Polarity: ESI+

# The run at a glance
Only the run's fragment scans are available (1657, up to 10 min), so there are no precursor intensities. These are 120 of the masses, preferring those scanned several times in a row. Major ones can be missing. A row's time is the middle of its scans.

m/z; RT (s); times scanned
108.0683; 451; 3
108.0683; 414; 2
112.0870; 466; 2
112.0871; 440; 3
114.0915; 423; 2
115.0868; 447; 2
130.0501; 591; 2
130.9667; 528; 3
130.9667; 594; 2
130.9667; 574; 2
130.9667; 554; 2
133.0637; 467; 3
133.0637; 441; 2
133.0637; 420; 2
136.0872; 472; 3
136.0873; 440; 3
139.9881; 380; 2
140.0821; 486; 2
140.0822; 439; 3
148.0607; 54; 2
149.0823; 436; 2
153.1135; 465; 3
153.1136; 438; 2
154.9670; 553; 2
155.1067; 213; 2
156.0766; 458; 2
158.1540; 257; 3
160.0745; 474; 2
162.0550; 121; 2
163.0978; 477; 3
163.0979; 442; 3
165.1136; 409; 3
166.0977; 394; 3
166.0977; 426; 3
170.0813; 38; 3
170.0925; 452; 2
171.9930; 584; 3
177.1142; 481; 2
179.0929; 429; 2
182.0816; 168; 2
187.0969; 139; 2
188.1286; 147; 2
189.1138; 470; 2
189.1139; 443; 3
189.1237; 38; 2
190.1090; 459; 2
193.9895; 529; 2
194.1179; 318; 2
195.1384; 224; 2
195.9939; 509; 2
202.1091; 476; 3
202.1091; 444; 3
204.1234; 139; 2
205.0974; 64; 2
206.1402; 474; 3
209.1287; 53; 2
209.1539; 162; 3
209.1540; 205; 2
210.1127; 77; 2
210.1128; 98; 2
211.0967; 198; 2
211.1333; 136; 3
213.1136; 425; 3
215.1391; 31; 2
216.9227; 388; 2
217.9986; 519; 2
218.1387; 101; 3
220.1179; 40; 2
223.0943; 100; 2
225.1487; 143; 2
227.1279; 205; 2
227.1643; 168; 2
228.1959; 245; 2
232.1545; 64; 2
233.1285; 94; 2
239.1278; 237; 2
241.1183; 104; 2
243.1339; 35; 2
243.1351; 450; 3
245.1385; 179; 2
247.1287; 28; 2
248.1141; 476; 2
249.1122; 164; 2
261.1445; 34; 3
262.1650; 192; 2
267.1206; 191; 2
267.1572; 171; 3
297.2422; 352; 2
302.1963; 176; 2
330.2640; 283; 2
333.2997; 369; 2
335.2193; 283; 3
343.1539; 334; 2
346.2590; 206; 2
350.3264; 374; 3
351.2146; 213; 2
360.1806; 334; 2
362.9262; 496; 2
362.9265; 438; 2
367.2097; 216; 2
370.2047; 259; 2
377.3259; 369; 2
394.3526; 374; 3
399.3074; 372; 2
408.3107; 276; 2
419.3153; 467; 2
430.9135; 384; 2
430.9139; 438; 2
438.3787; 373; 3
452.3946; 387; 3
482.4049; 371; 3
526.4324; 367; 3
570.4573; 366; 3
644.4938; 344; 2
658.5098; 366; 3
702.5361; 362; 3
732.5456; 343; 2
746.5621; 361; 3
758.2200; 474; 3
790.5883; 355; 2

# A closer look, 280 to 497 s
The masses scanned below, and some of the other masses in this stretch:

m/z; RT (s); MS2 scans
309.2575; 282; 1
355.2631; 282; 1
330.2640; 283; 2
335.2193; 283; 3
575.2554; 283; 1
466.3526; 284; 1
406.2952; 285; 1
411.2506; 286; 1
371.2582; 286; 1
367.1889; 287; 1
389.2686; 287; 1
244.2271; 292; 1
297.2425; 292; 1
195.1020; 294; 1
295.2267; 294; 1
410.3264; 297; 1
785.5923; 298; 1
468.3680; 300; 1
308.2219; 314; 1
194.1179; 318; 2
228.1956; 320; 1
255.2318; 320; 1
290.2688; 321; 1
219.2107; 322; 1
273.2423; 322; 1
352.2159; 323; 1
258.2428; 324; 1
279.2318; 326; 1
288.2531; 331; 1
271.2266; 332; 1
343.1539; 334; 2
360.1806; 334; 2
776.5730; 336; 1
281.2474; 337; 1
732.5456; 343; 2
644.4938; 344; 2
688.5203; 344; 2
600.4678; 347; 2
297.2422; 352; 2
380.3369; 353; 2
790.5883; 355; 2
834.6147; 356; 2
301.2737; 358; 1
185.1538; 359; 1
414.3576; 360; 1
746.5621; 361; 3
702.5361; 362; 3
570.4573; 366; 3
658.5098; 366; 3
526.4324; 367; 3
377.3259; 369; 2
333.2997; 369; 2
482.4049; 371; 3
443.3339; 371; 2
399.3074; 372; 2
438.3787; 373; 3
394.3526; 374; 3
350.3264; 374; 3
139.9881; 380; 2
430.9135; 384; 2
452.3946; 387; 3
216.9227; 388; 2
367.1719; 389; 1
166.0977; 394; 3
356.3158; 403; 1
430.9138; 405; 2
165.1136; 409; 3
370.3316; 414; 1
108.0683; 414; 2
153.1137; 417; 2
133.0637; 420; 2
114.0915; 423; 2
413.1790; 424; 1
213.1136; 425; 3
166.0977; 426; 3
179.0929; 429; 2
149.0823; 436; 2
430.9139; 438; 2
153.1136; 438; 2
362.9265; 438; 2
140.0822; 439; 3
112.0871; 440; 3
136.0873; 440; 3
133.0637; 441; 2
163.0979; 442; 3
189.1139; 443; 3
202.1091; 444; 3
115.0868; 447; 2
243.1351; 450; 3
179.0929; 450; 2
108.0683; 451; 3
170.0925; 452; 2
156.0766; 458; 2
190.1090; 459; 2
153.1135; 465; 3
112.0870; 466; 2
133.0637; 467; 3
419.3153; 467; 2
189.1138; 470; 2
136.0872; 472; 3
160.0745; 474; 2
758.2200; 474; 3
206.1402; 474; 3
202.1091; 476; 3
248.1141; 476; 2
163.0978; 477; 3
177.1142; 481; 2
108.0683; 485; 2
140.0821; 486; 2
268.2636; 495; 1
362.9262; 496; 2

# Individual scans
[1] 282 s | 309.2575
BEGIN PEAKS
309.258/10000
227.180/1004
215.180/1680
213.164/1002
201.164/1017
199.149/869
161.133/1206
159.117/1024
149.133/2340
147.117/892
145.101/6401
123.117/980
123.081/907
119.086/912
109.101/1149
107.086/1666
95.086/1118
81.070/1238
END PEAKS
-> The ion is C23H33+. Possibly formed in the source.
Assigned peaks:
- 81.070 C6H9+
- 95.086 C7H11+
- 107.086 C8H11+
- 109.101 C8H13+
- 119.086 C9H11+ loss of C14H22
- 123.117 C9H15+ loss of C14H18
- 145.101 C11H13+ loss of C12H20
- 147.117 C11H15+ loss of C12H18
- 149.133 C11H17+ loss of C12H16
- 159.117 C12H15+ loss of C11H18
- 161.133 C12H17+ loss of C11H16
- 199.149 C15H19+ loss of C8H14
- 201.164 C15H21+ loss of C8H12
- 213.164 C16H21+ loss of C7H12
- 215.180 C16H23+ loss of C7H10
- 227.180 C17H23+ loss of C6H10
- 309.258 C23H33+ precursor

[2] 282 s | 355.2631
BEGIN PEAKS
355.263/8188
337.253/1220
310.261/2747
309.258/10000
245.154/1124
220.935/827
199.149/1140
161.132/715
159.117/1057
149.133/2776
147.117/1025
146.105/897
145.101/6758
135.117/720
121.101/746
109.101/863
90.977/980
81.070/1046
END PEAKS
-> The ion is C24H35O2+. Class: Steroids and steroid derivatives. Possibly formed in the source.
Assigned peaks:
- 81.070 C6H9+
- 109.101 C8H13+
- 121.101 C9H13+
- 135.117 C10H15+
- 145.101 C11H13+
- 147.117 C11H15+
- 149.133 C11H17+
- 159.117 C12H15+ loss of C12H20O2
- 161.132 C12H17+ loss of C12H18O2
- 199.149 C15H19+ loss of C9H16O2
- 245.154 C16H21O2+ loss of C8H14
- 309.258 C23H33+ loss of CH2O2
- 337.253 C24H33O+ loss of H2O
- 355.263 C24H35O2+ precursor

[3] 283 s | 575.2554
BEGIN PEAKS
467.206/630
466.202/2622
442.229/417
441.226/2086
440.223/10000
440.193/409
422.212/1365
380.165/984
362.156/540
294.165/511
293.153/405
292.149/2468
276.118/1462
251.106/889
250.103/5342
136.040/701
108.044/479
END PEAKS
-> Formula C33H35FN2O6, ion [M+H]+. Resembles para-Hydroxyatorvastatin (CC(C)c1c(C(=O)Nc2ccc(O)cc2)c(-c2ccccc2)c(-c2ccc(F)cc2)n1CCC(O)CC(O)CC(=O)O) but not peak for peak; possibly an isomer. The isomer ortho-Hydroxyatorvastatin (CC(C)c1c(C(=O)Nc2ccccc2O)c(-c2ccccc2)c(-c2ccc(F)cc2)n1CCC(O)CC(O)CC(=O)O) fits about as well.
Assigned peaks:
- 250.103 C17H13FN+
- 276.118 C19H15FN+
- 292.149 C20H19FN+
- 294.165 C20H21FN+
- 362.156 C23H21FNO2+

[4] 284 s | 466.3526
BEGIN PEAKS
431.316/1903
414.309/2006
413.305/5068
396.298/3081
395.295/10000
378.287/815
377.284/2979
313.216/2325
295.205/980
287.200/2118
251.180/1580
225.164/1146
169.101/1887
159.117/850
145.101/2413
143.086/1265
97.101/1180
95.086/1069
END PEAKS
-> Likely formula C27H44O5 ([M+NH4]+, ion C27H48NO5+). Class: Steroids and steroid derivatives.
Chance of each structure for C27H44O5 [M+NH4]+:
- 3alpha,12alpha-Dihydroxy-7-oxo-5beta-cholestan-26-oic acid, CC(CCCC(C)C1CCC2C3C(=O)CC4CC(O)CCC4(C)C3CC(O)C12C)C(=O)O, p=15%
- CC1(C)CCC(C(C)(O)C2CCC3(O)C4=CCC5CC(O)C(O)CC5(C)C4CCC23C)O1, p=4%
- none of these, p=81%
Assigned peaks:
- 95.086 C7H11+
- 97.101 C7H13+
- 143.086 C11H11+
- 145.101 C11H13+
- 159.117 C12H15+
- 169.101 C13H13+
- 225.164 C17H21+
- 251.180 C19H23+
- 377.284 C27H37O+
- 395.295 C27H39O2+
- 413.305 C27H41O3+ loss of 2 H2O + NH3
- 431.316 C27H43O4+ loss of H2O + NH3

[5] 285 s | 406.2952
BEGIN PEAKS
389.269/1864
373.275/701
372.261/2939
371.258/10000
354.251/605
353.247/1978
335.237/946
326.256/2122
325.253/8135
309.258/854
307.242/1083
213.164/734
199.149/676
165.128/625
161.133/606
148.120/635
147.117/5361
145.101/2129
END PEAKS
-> The ion is C24H40NO4+. Class: Steroids and steroid derivatives.
Assigned peaks:
- 145.101 C11H13+
- 147.117 C11H15+
- 161.133 C12H17+
- 165.128 C11H17O+
- 199.149 C15H19+
- 213.164 C16H21+ loss of C8H19NO4
- 307.242 C23H31+
- 309.258 C23H33+
- 325.253 C23H33O+
- 335.237 C24H31O+
- 353.247 C24H33O2+ loss of 2 H2O + NH3
- 371.258 C24H35O3+ loss of H2O + NH3
- 389.269 C24H37O4+ loss of NH3

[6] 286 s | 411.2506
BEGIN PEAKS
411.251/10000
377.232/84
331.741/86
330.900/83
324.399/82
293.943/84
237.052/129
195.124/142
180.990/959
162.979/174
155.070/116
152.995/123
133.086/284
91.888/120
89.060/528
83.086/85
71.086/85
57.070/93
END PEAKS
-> [M+Na]+ of C24H36O4; best candidate, uncertain: 3,12-Diketocholanic acid, CC(CCC(=O)O)C1CCC2C3CCC4CC(=O)CCC4(C)C3CC(=O)C12C. Class: Steroids and steroid derivatives. This ion alone may not settle the call.
Assigned peaks:
- 57.070 C4H9+
- 71.086 C5H11+
- 83.086 C6H11+
- 155.070 C8H11O3+
- 411.251 C24H36NaO4+ precursor

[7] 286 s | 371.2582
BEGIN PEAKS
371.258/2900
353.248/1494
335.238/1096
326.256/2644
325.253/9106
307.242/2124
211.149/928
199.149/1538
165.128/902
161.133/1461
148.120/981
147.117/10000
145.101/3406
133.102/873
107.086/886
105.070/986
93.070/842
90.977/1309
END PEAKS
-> The ion is C24H35O3+. Class: Steroids and steroid derivatives.
Assigned peaks:
- 93.070 C7H9+
- 105.070 C8H9+
- 107.086 C8H11+
- 133.102 C10H13+
- 145.101 C11H13+
- 147.117 C11H15+
- 161.133 C12H17+
- 165.128 C11H17O+
- 199.149 C15H19+ loss of C9H16O3
- 211.149 C16H19+ loss of C8H16O3
- 307.242 C23H31+ loss of CH2O2 + H2O
- 325.253 C23H33O+ loss of CH2O2
- 335.238 C24H31O+ loss of 2 H2O
- 353.248 C24H33O2+ loss of H2O
- 371.258 C24H35O3+ precursor

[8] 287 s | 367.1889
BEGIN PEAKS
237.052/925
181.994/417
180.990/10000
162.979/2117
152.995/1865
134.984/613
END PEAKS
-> Likely formula C16H31O7P ([M+H]+, ion C16H32O7P+). Class: Organic phosphonic acids and derivatives.
Chance of each structure for C16H31O7P [M+H]+:
- CCCCOC(=O)CC(C(=O)O)P(=O)(OCCCC)OCCCC (in silico), p=7%
- CCCCOC(=O)CC(C(=O)OCCCC)P(=O)(OCC)OCC (in silico), p=5%
- none of these, p=88%
Assigned peaks:
- 134.984 C3H4O4P+
- 152.995 C3H6O5P+
- 162.979 C4H4O5P+
- 180.990 C4H6O6P+ loss of C12H26O
- 237.052 C8H14O6P+ loss of C8H18O

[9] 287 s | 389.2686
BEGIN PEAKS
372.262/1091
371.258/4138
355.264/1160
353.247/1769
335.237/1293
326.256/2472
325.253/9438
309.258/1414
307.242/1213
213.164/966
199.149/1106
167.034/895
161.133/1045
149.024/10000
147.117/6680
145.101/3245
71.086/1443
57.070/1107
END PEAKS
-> Appears at about the same time as scan 6, and together they fit one molecule, C24H36O4, as [M+Na]+ there and [M+H]+ here. So this ion is probably C24H37O4+.
Assigned peaks:
- 57.070 C4H9+
- 71.086 C5H11+
- 145.101 C11H13+
- 147.117 C11H15+
- 149.024 C8H5O3+
- 161.133 C12H17+
- 167.034 C8H7O4+
- 199.149 C15H19+ loss of C9H18O4
- 213.164 C16H21+ loss of C8H16O4
- 307.242 C23H31+
- 309.258 C23H33+ loss of CH4O4
- 325.253 C23H33O+ loss of CH2O2 + H2O
- 335.237 C24H31O+ loss of 3 H2O
- 353.247 C24H33O2+ loss of 2 H2O
- 371.258 C24H35O3+ loss of H2O

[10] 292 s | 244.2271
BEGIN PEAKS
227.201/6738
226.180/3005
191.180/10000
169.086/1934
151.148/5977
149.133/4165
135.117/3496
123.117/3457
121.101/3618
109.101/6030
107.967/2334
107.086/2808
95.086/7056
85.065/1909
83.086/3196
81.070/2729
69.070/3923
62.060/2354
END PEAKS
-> The ion is C14H30NO2+.
Assigned peaks:
- 69.070 C5H9+ loss of C9H21NO2
- 81.070 C6H9+
- 83.086 C6H11+ loss of C8H19NO2
- 85.065 C5H9O+ loss of C9H21NO
- 95.086 C7H11+
- 107.086 C8H11+
- 109.101 C8H13+
- 121.101 C9H13+
- 123.117 C9H15+
- 149.133 C11H17+
- 151.148 C11H19+
- 191.180 C14H23+ loss of 2 H2O + NH3
- 227.201 C14H27O2+ loss of NH3

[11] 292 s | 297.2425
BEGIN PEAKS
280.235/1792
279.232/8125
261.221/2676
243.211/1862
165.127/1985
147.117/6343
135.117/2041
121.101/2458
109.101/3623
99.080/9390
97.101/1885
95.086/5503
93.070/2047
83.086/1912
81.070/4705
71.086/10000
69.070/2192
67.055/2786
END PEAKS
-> The ion is C18H33O3+.
Assigned peaks:
- 67.055 C5H7+
- 69.070 C5H9+
- 71.086 C5H11+
- 81.070 C6H9+
- 83.086 C6H11+
- 93.070 C7H9+
- 95.086 C7H11+
- 97.101 C7H13+
- 99.080 C6H11O+ loss of C12H22O2
- 109.101 C8H13+ loss of C10H20O3
- 121.101 C9H13+ loss of C9H20O3
- 135.117 C10H15+ loss of C8H18O3
- 147.117 C11H15+
- 165.127 C11H17O+ loss of C7H16O2
- 243.211 C18H27+ loss of 3 H2O
- 261.221 C18H29O+ loss of 2 H2O
- 279.232 C18H31O2+ loss of H2O

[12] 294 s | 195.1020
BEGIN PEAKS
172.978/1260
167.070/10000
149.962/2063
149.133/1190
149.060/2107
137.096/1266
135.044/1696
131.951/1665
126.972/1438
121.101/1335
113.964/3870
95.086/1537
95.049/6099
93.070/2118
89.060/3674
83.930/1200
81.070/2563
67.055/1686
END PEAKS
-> Likely formula C11H14O3 ([M+H]+, ion C11H15O3+).
Chance of each structure for C11H14O3 [M+H]+:
- Ethyl 4-ethoxybenzoate, CCOC(=O)c1ccc(OCC)cc1, p=41%
- none of these, p=59%
Assigned peaks:
- 67.055 C5H7+ loss of C6H8O3
- 81.070 C6H9+ loss of C5H6O3
- 93.070 C7H9+ loss of C4H6O3
- 95.049 C6H7O+ loss of C5H8O2
- 95.086 C7H11+ loss of C4H4O3
- 121.101 C9H13+ loss of C2H2O3
- 135.044 C8H7O2+ loss of C3H8O
- 137.096 C9H13O+ loss of C2H2O2
- 149.060 C9H9O2+ loss of C2H6O
- 167.070 C9H11O3+ loss of C2H4

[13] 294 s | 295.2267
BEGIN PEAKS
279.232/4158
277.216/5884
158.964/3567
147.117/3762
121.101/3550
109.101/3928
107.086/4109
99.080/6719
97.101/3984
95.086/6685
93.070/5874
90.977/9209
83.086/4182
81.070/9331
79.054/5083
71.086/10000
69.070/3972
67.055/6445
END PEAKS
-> The ion is C18H31O3+.
Assigned peaks:
- 67.055 C5H7+
- 69.070 C5H9+
- 71.086 C5H11+
- 79.054 C6H7+
- 81.070 C6H9+
- 83.086 C6H11+
- 93.070 C7H9+
- 95.086 C7H11+
- 97.101 C7H13+ loss of C11H18O3
- 99.080 C6H11O+ loss of C12H20O2
- 107.086 C8H11+ loss of C10H20O3
- 109.101 C8H13+ loss of C10H18O3
- 121.101 C9H13+ loss of C9H18O3
- 147.117 C11H15+ loss of C7H16O3
- 277.216 C18H29O2+ loss of H2O

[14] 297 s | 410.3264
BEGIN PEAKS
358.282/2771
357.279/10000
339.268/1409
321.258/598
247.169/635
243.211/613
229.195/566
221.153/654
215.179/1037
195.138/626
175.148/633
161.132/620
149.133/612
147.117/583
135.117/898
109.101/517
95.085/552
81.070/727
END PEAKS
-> C24H40O4, seen as [M+NH4]+. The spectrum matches Deoxycholic acid, CC(CCC(=O)O)C1CCC2C3CCC4CC(O)CCC4(C)C3CC(O)C12C (MSI level 2). Could also be ChenoDeoxyCholic acid (CC(CCC(=O)O)C1CCC2C3C(O)CC4CC(O)CCC4(C)C3CCC12C). Class: Lipids and lipid-like molecules / Steroids and steroid derivatives.
Assigned peaks:
- 81.070 C6H9+
- 95.085 C7H11+
- 109.101 C8H13+
- 135.117 C10H15+
- 147.117 C11H15+
- 149.133 C11H17+
- 161.132 C12H17+
- 175.148 C13H19+
- 195.138 C12H19O2+
- 215.179 C16H23+
- 221.153 C14H21O2+ loss of C10H23NO2
- 321.258 C24H33+
- 339.268 C24H35O+
- 357.279 C24H37O2+ loss of 2 H2O + NH3

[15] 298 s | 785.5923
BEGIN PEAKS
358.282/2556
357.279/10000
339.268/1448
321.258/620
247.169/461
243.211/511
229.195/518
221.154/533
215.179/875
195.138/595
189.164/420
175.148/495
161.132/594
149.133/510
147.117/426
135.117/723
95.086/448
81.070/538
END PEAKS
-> Appears at about the same time as scan 14, and the two masses fit one molecule, C24H40O4, as [M+NH4]+ there and [2M+H]+ here. That would make the ion C48H81O8+.
Assigned peaks:
- 81.070 C6H9+
- 95.086 C7H11+
- 135.117 C10H15+
- 147.117 C11H15+
- 149.133 C11H17+
- 161.132 C12H17+
- 175.148 C13H19+
- 189.164 C14H21+
- 195.138 C12H19O2+
- 215.179 C16H23+
- 221.154 C14H21O2+
- 229.195 C17H25+
- 243.211 C18H27+
- 247.169 C16H23O2+
- 321.258 C24H33+
- 339.268 C24H35O+
- 357.279 C24H37O2+

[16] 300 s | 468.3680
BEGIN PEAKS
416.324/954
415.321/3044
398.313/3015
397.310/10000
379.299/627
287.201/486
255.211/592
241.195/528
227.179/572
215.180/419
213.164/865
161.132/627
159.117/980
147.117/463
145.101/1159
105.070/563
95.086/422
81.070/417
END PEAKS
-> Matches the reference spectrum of trihydroxycholestanoic acid. Formula C27H46O5, ion [M+NH4]+, structure CC(CCCC(C)C1CCC2C3C(O)CC4CC(O)CCC4(C)C3CC(O)C12C)C(=O)O. Belongs to Lipids and lipid-like molecules > Steroids and steroid derivatives.
Assigned peaks:
- 81.070 C6H9+
- 95.086 C7H11+
- 105.070 C8H9+
- 145.101 C11H13+
- 147.117 C11H15+
- 159.117 C12H15+
- 161.132 C12H17+
- 213.164 C16H21+
- 215.180 C16H23+
- 227.179 C17H23+
- 241.195 C18H25+
- 255.211 C19H27+
- 379.299 C27H39O+
- 397.310 C27H41O2+
- 415.321 C27H43O3+ loss of 2 H2O + NH3

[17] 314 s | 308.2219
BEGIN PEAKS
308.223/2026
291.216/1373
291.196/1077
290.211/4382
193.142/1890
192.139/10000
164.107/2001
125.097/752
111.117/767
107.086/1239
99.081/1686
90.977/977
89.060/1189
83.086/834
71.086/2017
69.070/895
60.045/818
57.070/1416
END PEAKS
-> The ion is C18H30NO3+.
Assigned peaks:
- 57.070 C4H9+
- 60.045 C2H6NO+
- 69.070 C5H9+
- 71.086 C5H11+
- 83.086 C6H11+
- 99.081 C6H11O+
- 107.086 C8H11+
- 111.117 C8H15+ loss of C10H15NO3
- 125.097 C8H13O+ loss of C10H17NO2
- 164.107 C10H14NO+ loss of C8H16O2
- 192.139 C12H18NO+ loss of C6H12O2
- 290.211 C18H28NO2+ loss of H2O
- 291.196 C18H27O3+ loss of NH3
- 308.223 C18H30NO3+ precursor

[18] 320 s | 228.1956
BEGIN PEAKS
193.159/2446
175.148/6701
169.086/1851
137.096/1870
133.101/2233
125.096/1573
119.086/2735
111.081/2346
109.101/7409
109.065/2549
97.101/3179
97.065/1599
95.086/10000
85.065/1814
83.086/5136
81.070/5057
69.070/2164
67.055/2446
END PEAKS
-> The ion is C13H26NO2+. Class: Fatty Acyls.
Assigned peaks:
- 67.055 C5H7+ loss of C8H19NO2
- 69.070 C5H9+ loss of C8H17NO2
- 81.070 C6H9+ loss of C7H17NO2
- 83.086 C6H11+ loss of C7H15NO2
- 85.065 C5H9O+ loss of C8H17NO
- 95.086 C7H11+ loss of C6H15NO2
- 97.065 C6H9O+ loss of C7H17NO
- 97.101 C7H13+ loss of C6H13NO2
- 109.065 C7H9O+
- 109.101 C8H13+ loss of C5H13NO2
- 111.081 C7H11O+ loss of C6H15NO
- 119.086 C9H11+
- 125.096 C8H13O+ loss of C5H13NO
- 133.101 C10H13+
- 175.148 C13H19+ loss of 2 H2O + NH3
- 193.159 C13H21O+ loss of H2O + NH3

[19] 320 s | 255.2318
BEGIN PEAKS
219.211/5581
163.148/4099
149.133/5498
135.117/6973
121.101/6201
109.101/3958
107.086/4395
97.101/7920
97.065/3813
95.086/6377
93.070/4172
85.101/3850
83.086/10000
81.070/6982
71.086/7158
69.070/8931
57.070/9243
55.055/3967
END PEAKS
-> The ion is C16H31O2+. Class: Fatty Acyls.
Assigned peaks:
- 55.055 C4H7+
- 57.070 C4H9+ loss of C12H22O2
- 69.070 C5H9+ loss of C11H22O2
- 71.086 C5H11+ loss of C11H20O2
- 81.070 C6H9+ loss of C10H22O2
- 83.086 C6H11+ loss of C10H20O2
- 85.101 C6H13+ loss of C10H18O2
- 93.070 C7H9+
- 95.086 C7H11+ loss of C9H20O2
- 97.065 C6H9O+ loss of C10H22O
- 97.101 C7H13+ loss of C9H18O2
- 107.086 C8H11+
- 109.101 C8H13+ loss of C8H18O2
- 121.101 C9H13+
- 135.117 C10H15+
- 219.211 C16H27+ loss of 2 H2O

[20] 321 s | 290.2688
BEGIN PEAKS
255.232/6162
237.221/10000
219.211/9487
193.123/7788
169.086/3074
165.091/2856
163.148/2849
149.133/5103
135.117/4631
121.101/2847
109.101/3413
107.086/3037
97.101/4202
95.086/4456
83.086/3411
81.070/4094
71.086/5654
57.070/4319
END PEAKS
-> Likely formula C16H32O3 ([M+NH4]+, ion C16H36NO3+).
Chance of each structure for C16H32O3 [M+NH4]+:
- 16-hydroxypalmitic acid, O=C(O)CCCCCCCCCCCCCCCO, p=14%
- Hexadecanoic acid, 8-hydroxy-, (S)-, CCCCCCCCC(O)CCCCCCC(=O)O, p=3%
- none of these, p=83%
Assigned peaks:
- 57.070 C4H9+
- 71.086 C5H11+
- 81.070 C6H9+
- 83.086 C6H11+
- 95.086 C7H11+
- 97.101 C7H13+
- 107.086 C8H11+
- 109.101 C8H13+
- 121.101 C9H13+
- 135.117 C10H15+
- 149.133 C11H17+
- 219.211 C16H27+
- 237.221 C16H29O+ loss of 2 H2O + NH3
- 255.232 C16H31O2+ loss of H2O + NH3

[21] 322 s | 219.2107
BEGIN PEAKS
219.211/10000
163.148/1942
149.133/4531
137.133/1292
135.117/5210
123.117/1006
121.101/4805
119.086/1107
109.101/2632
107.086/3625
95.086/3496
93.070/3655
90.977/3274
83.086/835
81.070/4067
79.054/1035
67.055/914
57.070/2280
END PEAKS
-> The ion is C16H27+.
Assigned peaks:
- 57.070 C4H9+ loss of C12H18
- 67.055 C5H7+ loss of C11H20
- 79.054 C6H7+ loss of C10H20
- 81.070 C6H9+ loss of C10H18
- 83.086 C6H11+ loss of C10H16
- 93.070 C7H9+ loss of C9H18
- 95.086 C7H11+ loss of C9H16
- 107.086 C8H11+ loss of C8H16
- 109.101 C8H13+ loss of C8H14
- 119.086 C9H11+ loss of C7H16
- 121.101 C9H13+ loss of C7H14
- 123.117 C9H15+ loss of C7H12
- 135.117 C10H15+ loss of C6H12
- 137.133 C10H17+ loss of C6H10
- 149.133 C11H17+ loss of C5H10
- 163.148 C12H19+ loss of C4H8
- 219.211 C16H27+ precursor

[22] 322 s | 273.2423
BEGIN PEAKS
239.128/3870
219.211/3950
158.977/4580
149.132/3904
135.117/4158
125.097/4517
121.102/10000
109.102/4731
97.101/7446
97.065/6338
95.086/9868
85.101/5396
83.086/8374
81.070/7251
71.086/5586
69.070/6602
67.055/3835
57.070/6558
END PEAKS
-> Elutes with scan 20, and together they fit one molecule, C16H32O3, as [M+NH4]+ there and [M+H]+ here. That would make the ion C16H33O3+.
Assigned peaks:
- 57.070 C4H9+
- 67.055 C5H7+
- 69.070 C5H9+
- 71.086 C5H11+
- 81.070 C6H9+
- 83.086 C6H11+ loss of C10H22O3
- 85.101 C6H13+ loss of C10H20O3
- 95.086 C7H11+
- 97.065 C6H9O+
- 97.101 C7H13+ loss of C9H20O3
- 109.102 C8H13+
- 121.102 C9H13+
- 125.097 C8H13O+
- 135.117 C10H15+
- 149.132 C11H17+
- 219.211 C16H27+ loss of 3 H2O

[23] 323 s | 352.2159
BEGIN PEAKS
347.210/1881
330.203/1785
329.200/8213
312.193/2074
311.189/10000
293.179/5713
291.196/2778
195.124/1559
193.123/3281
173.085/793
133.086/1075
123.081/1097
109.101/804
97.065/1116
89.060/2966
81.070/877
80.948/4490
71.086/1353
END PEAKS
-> By mass alone: 133.086 C6H13O3+, 123.081 C8H11O+, 109.101 C8H13+, 97.065 C6H9O+, 89.060 C4H9O2+, 81.070 C6H9+, 71.086 C5H11+. Commonly read as 89.060 (polyethylene glycol unit), though other structures fit. No formula scored well. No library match.

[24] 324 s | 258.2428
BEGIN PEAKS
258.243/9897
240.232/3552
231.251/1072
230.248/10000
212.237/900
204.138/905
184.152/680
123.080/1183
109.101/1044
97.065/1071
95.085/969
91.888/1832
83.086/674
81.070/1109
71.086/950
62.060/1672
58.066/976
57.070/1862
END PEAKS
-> Likely formula C15H31NO2 ([M+H]+, ion C15H32NO2+).
Chance of each structure for C15H31NO2 [M+H]+:
- CCCCCCCCCCCCN(C=O)CCO (in silico), p=20%
- none of these, p=80%
Assigned peaks:
- 57.070 C4H9+
- 58.066 C3H8N+
- 62.060 C2H8NO+ loss of C13H24O
- 71.086 C5H11+ loss of C10H21NO2
- 81.070 C6H9+
- 83.086 C6H11+ loss of C9H21NO2
- 95.085 C7H11+
- 97.065 C6H9O+
- 109.101 C8H13+
- 123.080 C8H11O+
- 212.237 C14H30N+ loss of CH2O2
- 230.248 C14H32NO+ loss of CO
- 240.232 C15H30NO+ loss of H2O
- 258.243 C15H32NO2+ precursor

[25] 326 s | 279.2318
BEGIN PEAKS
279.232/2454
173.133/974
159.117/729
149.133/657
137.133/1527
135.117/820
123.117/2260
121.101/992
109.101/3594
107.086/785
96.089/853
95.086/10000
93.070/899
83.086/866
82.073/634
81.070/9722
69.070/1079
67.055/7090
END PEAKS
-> The ion is C18H31O2+. Class: Fatty Acyls.
Assigned peaks:
- 67.055 C5H7+
- 69.070 C5H9+
- 81.070 C6H9+ loss of C12H22O2
- 83.086 C6H11+ loss of C12H20O2
- 93.070 C7H9+ loss of C11H22O2
- 95.086 C7H11+ loss of C11H20O2
- 107.086 C8H11+ loss of C10H20O2
- 109.101 C8H13+ loss of C10H18O2
- 121.101 C9H13+ loss of C9H18O2
- 123.117 C9H15+ loss of C9H16O2
- 135.117 C10H15+ loss of C8H16O2
- 137.133 C10H17+ loss of C8H14O2
- 149.133 C11H17+ loss of C7H14O2
- 279.232 C18H31O2+ precursor

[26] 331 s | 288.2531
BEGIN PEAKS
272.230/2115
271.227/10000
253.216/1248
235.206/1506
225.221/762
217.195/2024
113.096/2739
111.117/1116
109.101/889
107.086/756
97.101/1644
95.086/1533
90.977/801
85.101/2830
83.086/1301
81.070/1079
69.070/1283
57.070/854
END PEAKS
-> Likely formula C16H30O3 ([M+NH4]+, ion C16H34NO3+). Class: Fatty Acyls.
Assigned peaks:
- 57.070 C4H9+
- 69.070 C5H9+
- 81.070 C6H9+
- 83.086 C6H11+
- 85.101 C6H13+
- 95.086 C7H11+
- 97.101 C7H13+ loss of C9H21NO3
- 107.086 C8H11+
- 109.101 C8H13+
- 111.117 C8H15+ loss of C8H19NO3
- 113.096 C7H13O+ loss of C9H21NO2
- 217.195 C16H25+
- 225.221 C15H29O+ loss of CH5NO2
- 235.206 C16H27O+ loss of 2 H2O + NH3
- 253.216 C16H29O2+ loss of H2O + NH3
- 271.227 C16H31O3+ loss of NH3

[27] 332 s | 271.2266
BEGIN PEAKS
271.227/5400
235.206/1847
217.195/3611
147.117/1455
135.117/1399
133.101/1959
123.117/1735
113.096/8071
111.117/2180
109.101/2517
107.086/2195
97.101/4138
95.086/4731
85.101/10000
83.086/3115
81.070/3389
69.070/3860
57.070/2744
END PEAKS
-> Elutes with scan 26, and together they fit one molecule, C16H30O3, as [M+NH4]+ there and [M+H]+ here. The ion is then C16H31O3+.
Assigned peaks:
- 57.070 C4H9+
- 69.070 C5H9+
- 81.070 C6H9+ loss of C10H22O3
- 83.086 C6H11+ loss of C10H20O3
- 85.101 C6H13+ loss of C10H18O3
- 95.086 C7H11+ loss of C9H20O3
- 97.101 C7H13+ loss of C9H18O3
- 107.086 C8H11+
- 109.101 C8H13+ loss of C8H18O3
- 111.117 C8H15+ loss of C8H16O3
- 113.096 C7H13O+ loss of C9H18O2
- 123.117 C9H15+ loss of C7H16O3
- 133.101 C10H13+
- 135.117 C10H15+
- 147.117 C11H15+
- 217.195 C16H25+ loss of 3 H2O
- 235.206 C16H27O+ loss of 2 H2O
- 271.227 C16H31O3+ precursor

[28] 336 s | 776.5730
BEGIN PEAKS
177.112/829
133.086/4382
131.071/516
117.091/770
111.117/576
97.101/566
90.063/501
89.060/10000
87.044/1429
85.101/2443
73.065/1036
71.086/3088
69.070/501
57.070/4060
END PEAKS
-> Likely formula C38H78O14 ([M+NH4]+, ion C38H82NO14+). Class: Organooxygen compounds.
Chance of each structure for C38H78O14 [M+NH4]+:
- CCCCCCCCCCCCOCCOCCOCCOCCOCCOCCOCCOCCOCCOCCOCCOCCOCCO, p=47%
- none of these, p=53%
Assigned peaks:
- 57.070 C4H9+
- 69.070 C5H9+
- 71.086 C5H11+
- 73.065 C4H9O+
- 85.101 C6H13+
- 87.044 C4H7O2+
- 89.060 C4H9O2+
- 97.101 C7H13+
- 111.117 C8H15+
- 117.091 C6H13O2+
- 131.071 C6H11O3+
- 133.086 C6H13O3+
- 177.112 C8H17O4+

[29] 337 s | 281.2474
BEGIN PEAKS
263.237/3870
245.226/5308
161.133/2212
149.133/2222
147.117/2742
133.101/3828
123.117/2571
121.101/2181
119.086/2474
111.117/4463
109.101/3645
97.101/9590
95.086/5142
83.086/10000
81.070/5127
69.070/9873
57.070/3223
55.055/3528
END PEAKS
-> The ion is C18H33O2+. Class: Fatty Acyls.
Assigned peaks:
- 55.055 C4H7+
- 57.070 C4H9+
- 69.070 C5H9+
- 81.070 C6H9+
- 83.086 C6H11+ loss of C12H22O2
- 95.086 C7H11+ loss of C11H22O2
- 97.101 C7H13+ loss of C11H20O2
- 109.101 C8H13+ loss of C10H20O2
- 111.117 C8H15+ loss of C10H18O2
- 119.086 C9H11+
- 121.101 C9H13+ loss of C9H20O2
- 123.117 C9H15+ loss of C9H18O2
- 133.101 C10H13+
- 147.117 C11H15+
- 149.133 C11H17+ loss of C7H16O2
- 245.226 C18H29+ loss of 2 H2O
- 263.237 C18H31O+ loss of H2O

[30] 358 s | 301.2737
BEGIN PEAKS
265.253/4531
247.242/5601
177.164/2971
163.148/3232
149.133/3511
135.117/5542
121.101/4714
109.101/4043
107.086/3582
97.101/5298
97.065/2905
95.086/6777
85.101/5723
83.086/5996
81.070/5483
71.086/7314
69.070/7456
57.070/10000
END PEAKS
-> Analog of 16-hydroxypalmitic acid (O=C(O)CCCCCCCCCCCCCCCO); mass difference +28.0313, +C2H4. That gives C18H36O3 ([M+H]+). Likely change: C2H4 more (chain two carbons longer, or two methyls).
Assigned peaks:
- 57.070 C4H9+
- 69.070 C5H9+
- 71.086 C5H11+
- 81.070 C6H9+
- 83.086 C6H11+
- 85.101 C6H13+
- 95.086 C7H11+
- 97.065 C6H9O+
- 97.101 C7H13+
- 107.086 C8H11+
- 109.101 C8H13+
- 121.101 C9H13+
- 135.117 C10H15+
- 149.133 C11H17+
- 163.148 C12H19+
- 247.242 C18H31+ loss of 3 H2O
- 265.253 C18H33O+ loss of 2 H2O

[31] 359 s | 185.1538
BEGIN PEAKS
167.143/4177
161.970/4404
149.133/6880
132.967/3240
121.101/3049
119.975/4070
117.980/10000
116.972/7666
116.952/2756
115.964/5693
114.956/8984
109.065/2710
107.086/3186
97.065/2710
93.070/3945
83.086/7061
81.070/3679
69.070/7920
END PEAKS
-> Likely formula C11H20O2 ([M+H]+, ion C11H21O2+).
Assigned peaks:
- 69.070 C5H9+ loss of C6H12O2
- 81.070 C6H9+ loss of C5H12O2
- 83.086 C6H11+ loss of C5H10O2
- 93.070 C7H9+
- 97.065 C6H9O+ loss of C5H12O
- 107.086 C8H11+
- 121.101 C9H13+
- 149.133 C11H17+ loss of 2 H2O
- 167.143 C11H19O+ loss of H2O

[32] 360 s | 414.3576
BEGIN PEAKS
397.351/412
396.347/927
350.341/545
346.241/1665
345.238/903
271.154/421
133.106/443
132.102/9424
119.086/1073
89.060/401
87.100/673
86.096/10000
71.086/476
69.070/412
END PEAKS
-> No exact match. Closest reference: 3-hydroxyhexadecanoyl leucine, CCCCCCCCCCCCCC(O)CC(=O)NC(CC(C)C)C(=O)O ([M+H]+ 386.3265), shifted by +28.0313 (+C2H4). Formula C24H47NO4, [M+H]+. Probably C2H4 more (chain two carbons longer, or two methyls); the site is not known. The scaffold is a hypothesis.
Assigned peaks:
- 69.070 C5H9+
- 71.086 C5H11+
- 86.096 C5H12N+
- 132.102 C6H14NO2+
- 350.341 C23H44NO+ loss of CH2O2 + H2O
- 396.347 C24H46NO3+ loss of H2O

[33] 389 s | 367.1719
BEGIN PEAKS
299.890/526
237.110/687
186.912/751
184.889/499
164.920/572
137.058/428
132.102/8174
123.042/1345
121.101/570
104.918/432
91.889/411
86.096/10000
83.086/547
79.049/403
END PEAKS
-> By mass alone: 132.102 C6H14NO2+, 121.101 C9H13+, 86.096 C5H12N+, 83.086 C6H11+. Commonly read as 86.096 (leucine or isoleucine immonium), though other structures fit. No formula scored well. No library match.

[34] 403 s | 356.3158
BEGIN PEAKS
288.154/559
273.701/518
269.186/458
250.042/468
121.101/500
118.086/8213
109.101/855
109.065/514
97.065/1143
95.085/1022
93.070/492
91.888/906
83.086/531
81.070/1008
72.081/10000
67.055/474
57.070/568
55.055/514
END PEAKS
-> Likely formula C21H41NO3 ([M+H]+, ion C21H42NO3+). Class: Carboxylic acids and derivatives.
Assigned peaks:
- 55.055 C4H7+
- 57.070 C4H9+
- 67.055 C5H7+
- 72.081 C4H10N+
- 81.070 C6H9+
- 83.086 C6H11+
- 93.070 C7H9+
- 95.085 C7H11+
- 97.065 C6H9O+
- 109.065 C7H9O+
- 109.101 C8H13+
- 118.086 C5H12NO2+
- 121.101 C9H13+

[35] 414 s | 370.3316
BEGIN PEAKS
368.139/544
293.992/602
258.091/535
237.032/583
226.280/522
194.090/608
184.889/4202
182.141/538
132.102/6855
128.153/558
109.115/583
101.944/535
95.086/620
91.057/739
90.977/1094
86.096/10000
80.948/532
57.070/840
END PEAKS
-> Tentative composition C22H44NO3+. The call may need more than this one scan.
Assigned peaks:
- 57.070 C4H9+
- 86.096 C5H12N+
- 95.086 C7H11+
- 132.102 C6H14NO2+

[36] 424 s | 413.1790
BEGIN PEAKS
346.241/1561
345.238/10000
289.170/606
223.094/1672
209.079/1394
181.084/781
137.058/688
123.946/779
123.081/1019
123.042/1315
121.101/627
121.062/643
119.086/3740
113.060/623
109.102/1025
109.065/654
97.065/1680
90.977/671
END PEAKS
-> By mass alone: 123.081 C8H11O+, 121.101 C9H13+, 119.086 C9H11+, 113.060 C6H9O2+, 109.102 C8H13+, 109.065 C7H9O+, 97.065 C6H9O+. No formula scored well. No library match.

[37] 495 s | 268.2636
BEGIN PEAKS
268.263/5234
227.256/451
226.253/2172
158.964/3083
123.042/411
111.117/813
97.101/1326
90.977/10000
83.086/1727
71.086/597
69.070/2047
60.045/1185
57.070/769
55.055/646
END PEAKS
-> Tentative composition C17H34NO+.

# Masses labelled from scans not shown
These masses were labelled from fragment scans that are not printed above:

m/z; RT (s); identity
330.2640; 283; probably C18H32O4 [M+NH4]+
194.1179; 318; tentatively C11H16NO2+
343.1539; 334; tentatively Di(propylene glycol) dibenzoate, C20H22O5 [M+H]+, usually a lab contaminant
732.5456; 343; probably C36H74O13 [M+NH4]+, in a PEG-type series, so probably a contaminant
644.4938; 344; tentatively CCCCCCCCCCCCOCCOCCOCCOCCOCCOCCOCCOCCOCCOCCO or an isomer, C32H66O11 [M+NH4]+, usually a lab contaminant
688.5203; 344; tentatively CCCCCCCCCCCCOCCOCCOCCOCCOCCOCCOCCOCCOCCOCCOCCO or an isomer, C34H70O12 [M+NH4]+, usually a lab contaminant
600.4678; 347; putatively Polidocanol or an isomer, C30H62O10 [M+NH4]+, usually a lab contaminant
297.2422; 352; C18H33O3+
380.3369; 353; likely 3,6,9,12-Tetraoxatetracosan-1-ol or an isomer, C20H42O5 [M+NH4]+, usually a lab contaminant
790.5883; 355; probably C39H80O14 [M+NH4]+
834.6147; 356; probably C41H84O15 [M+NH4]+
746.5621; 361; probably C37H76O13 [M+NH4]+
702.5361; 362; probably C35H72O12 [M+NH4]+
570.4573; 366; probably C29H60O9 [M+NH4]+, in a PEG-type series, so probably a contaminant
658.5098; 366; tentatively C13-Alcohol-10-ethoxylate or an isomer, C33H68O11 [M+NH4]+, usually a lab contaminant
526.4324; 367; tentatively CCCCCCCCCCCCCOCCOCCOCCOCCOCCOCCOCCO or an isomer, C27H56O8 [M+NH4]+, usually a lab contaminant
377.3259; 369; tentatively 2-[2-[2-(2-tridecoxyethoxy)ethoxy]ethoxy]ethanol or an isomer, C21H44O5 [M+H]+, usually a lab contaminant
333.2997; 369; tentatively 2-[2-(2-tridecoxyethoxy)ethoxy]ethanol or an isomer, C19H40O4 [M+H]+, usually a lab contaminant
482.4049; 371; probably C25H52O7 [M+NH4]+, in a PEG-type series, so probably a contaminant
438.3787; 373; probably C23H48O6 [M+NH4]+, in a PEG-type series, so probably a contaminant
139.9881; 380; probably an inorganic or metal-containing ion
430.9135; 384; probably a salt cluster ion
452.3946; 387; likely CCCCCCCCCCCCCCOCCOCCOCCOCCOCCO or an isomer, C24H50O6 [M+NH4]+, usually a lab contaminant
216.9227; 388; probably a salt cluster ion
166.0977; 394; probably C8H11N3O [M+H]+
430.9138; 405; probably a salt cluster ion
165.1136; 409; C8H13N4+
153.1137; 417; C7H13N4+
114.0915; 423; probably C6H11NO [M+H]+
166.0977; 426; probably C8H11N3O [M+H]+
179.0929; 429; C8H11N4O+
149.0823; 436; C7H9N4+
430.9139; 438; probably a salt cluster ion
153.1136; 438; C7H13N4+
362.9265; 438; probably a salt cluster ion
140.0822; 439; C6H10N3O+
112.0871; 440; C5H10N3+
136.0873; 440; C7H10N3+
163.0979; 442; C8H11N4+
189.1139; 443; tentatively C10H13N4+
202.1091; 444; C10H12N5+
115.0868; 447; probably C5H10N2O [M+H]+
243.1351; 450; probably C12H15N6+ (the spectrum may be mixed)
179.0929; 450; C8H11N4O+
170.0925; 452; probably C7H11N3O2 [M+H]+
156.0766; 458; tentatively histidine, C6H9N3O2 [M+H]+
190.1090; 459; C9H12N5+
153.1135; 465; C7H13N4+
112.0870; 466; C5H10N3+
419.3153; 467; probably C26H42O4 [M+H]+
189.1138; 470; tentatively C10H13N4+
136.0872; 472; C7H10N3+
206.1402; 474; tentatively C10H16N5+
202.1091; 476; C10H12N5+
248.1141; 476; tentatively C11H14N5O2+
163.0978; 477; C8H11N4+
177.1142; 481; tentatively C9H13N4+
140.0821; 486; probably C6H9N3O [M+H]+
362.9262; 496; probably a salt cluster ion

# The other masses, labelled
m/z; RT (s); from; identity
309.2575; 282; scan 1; probably C23H33+
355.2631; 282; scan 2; C24H35O2+
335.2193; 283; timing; probably [M+Na]+ of the molecule that gives 330.2640 (C18H32O4)
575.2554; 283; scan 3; tentatively para-Hydroxyatorvastatin or an isomer, C33H35FN2O6 [M+H]+
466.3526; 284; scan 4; probably C27H44O5 [M+NH4]+
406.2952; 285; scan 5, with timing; probably [M+NH4]+ of the molecule that gives 411.2506 (tentatively 3,12-Diketocholanic acid)
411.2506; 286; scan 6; tentatively 3,12-Diketocholanic acid, C24H36O4 [M+Na]+
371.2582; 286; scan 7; C24H35O3+
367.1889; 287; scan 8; probably C16H31O7P [M+H]+
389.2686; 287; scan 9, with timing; probably [M+H]+ of the molecule that gives 411.2506 (tentatively 3,12-Diketocholanic acid)
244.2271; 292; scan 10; C14H30NO2+
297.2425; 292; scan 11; C18H33O3+
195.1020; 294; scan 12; probably C11H14O3 [M+H]+
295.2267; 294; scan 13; C18H31O3+
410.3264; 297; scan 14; putatively Deoxycholic acid or an isomer, C24H40O4 [M+NH4]+
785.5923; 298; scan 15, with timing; probably [2M+H]+ of the molecule that gives 410.3264 (putatively Deoxycholic acid or an isomer)
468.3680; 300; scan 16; putatively trihydroxycholestanoic acid, C27H46O5 [M+NH4]+
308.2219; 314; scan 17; C18H30NO3+
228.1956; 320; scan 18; C13H26NO2+
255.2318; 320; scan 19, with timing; probably [M+H-H2O]+ of the molecule that gives 273.2423 (C16H32O3)
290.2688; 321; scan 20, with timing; probably [M+NH4]+ of the molecule that gives 273.2423 (C16H32O3)
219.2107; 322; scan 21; C16H27+
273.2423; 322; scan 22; probably C16H32O3 [M+H]+
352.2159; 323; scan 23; unknown
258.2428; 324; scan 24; probably C15H31NO2 [M+H]+
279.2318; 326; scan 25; C18H31O2+
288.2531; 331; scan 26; probably C16H30O3 [M+NH4]+
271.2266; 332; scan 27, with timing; probably [M+H]+ of the molecule that gives 288.2531 (C16H30O3)
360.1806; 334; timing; probably [M+NH4]+ of the molecule that gives 343.1539 (tentatively Di(propylene glycol) dibenzoate), usually a lab contaminant
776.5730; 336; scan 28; probably C38H78O14 [M+NH4]+, in a PEG-type series, so probably a contaminant
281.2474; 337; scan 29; C18H33O2+
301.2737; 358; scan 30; probably C18H36O3 [M+H]+
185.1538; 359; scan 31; probably C11H20O2 [M+H]+
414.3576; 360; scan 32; probably C24H47NO4 [M+H]+
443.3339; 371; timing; probably [M+Na]+ of the molecule that gives 438.3787 (C23H48O6), in a PEG-type series, so probably a contaminant
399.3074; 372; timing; probably [M+Na]+ of the molecule that gives 377.3259 (C21H44O5), usually a lab contaminant
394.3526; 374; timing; probably [M+NH4]+ of the molecule that gives 377.3259 (C21H44O5), usually a lab contaminant
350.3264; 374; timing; probably [M+NH4]+ of the molecule that gives 333.2997 (tentatively 2-[2-(2-tridecoxyethoxy)ethoxy]ethanol or an isomer), usually a lab contaminant
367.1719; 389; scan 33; unknown
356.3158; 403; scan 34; probably C21H41NO3 [M+H]+
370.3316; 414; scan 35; tentatively C22H44NO3+
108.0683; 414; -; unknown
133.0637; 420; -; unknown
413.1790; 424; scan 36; unknown
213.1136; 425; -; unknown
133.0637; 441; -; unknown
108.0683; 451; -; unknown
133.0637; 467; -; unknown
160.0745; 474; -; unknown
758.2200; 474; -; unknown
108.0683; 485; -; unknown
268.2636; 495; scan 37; tentatively C17H34NO+

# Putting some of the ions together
- At 283 s, 2 masses probably come from one molecule, C18H32O4: 330.2640 [M+NH4]+ and 335.2193 [M+Na]+.
- At 286 s, 3 masses probably come from one molecule, tentatively 3,12-Diketocholanic acid (C24H36O4): 411.2506 [M+Na]+, 389.2686 [M+H]+ and 406.2952 [M+NH4]+.
- At 297 s, 2 masses probably come from one molecule, putatively Deoxycholic acid or an isomer (C24H40O4): 410.3264 [M+NH4]+ and 785.5923 [2M+H]+.
- At 322 s, 3 masses probably come from one molecule, C16H32O3: 273.2423 [M+H]+, 290.2688 [M+NH4]+ and 255.2318 [M+H-H2O]+.
- At 331 s, 2 masses probably come from one molecule, C16H30O3: 288.2531 [M+NH4]+ and 271.2266 [M+H]+.
- At 334 s, 2 masses probably come from one molecule, tentatively Di(propylene glycol) dibenzoate (C20H22O5), usually a lab contaminant: 343.1539 [M+H]+ and 360.1806 [M+NH4]+.
- At 369 s, 3 masses probably come from one molecule, tentatively 2-[2-[2-(2-tridecoxyethoxy)ethoxy]ethoxy]ethanol or an isomer (C21H44O5), usually a lab contaminant: 377.3259 [M+H]+, 399.3074 [M+Na]+ and 394.3526 [M+NH4]+.
- At 369 s, 2 masses probably come from one molecule, tentatively 2-[2-(2-tridecoxyethoxy)ethoxy]ethanol or an isomer (C19H40O4), usually a lab contaminant: 333.2997 [M+H]+ and 350.3264 [M+NH4]+.
- At 373 s, 2 masses probably come from one molecule, C23H48O6, in a PEG-type series, so probably a contaminant: 438.3787 [M+NH4]+ and 443.3339 [M+Na]+.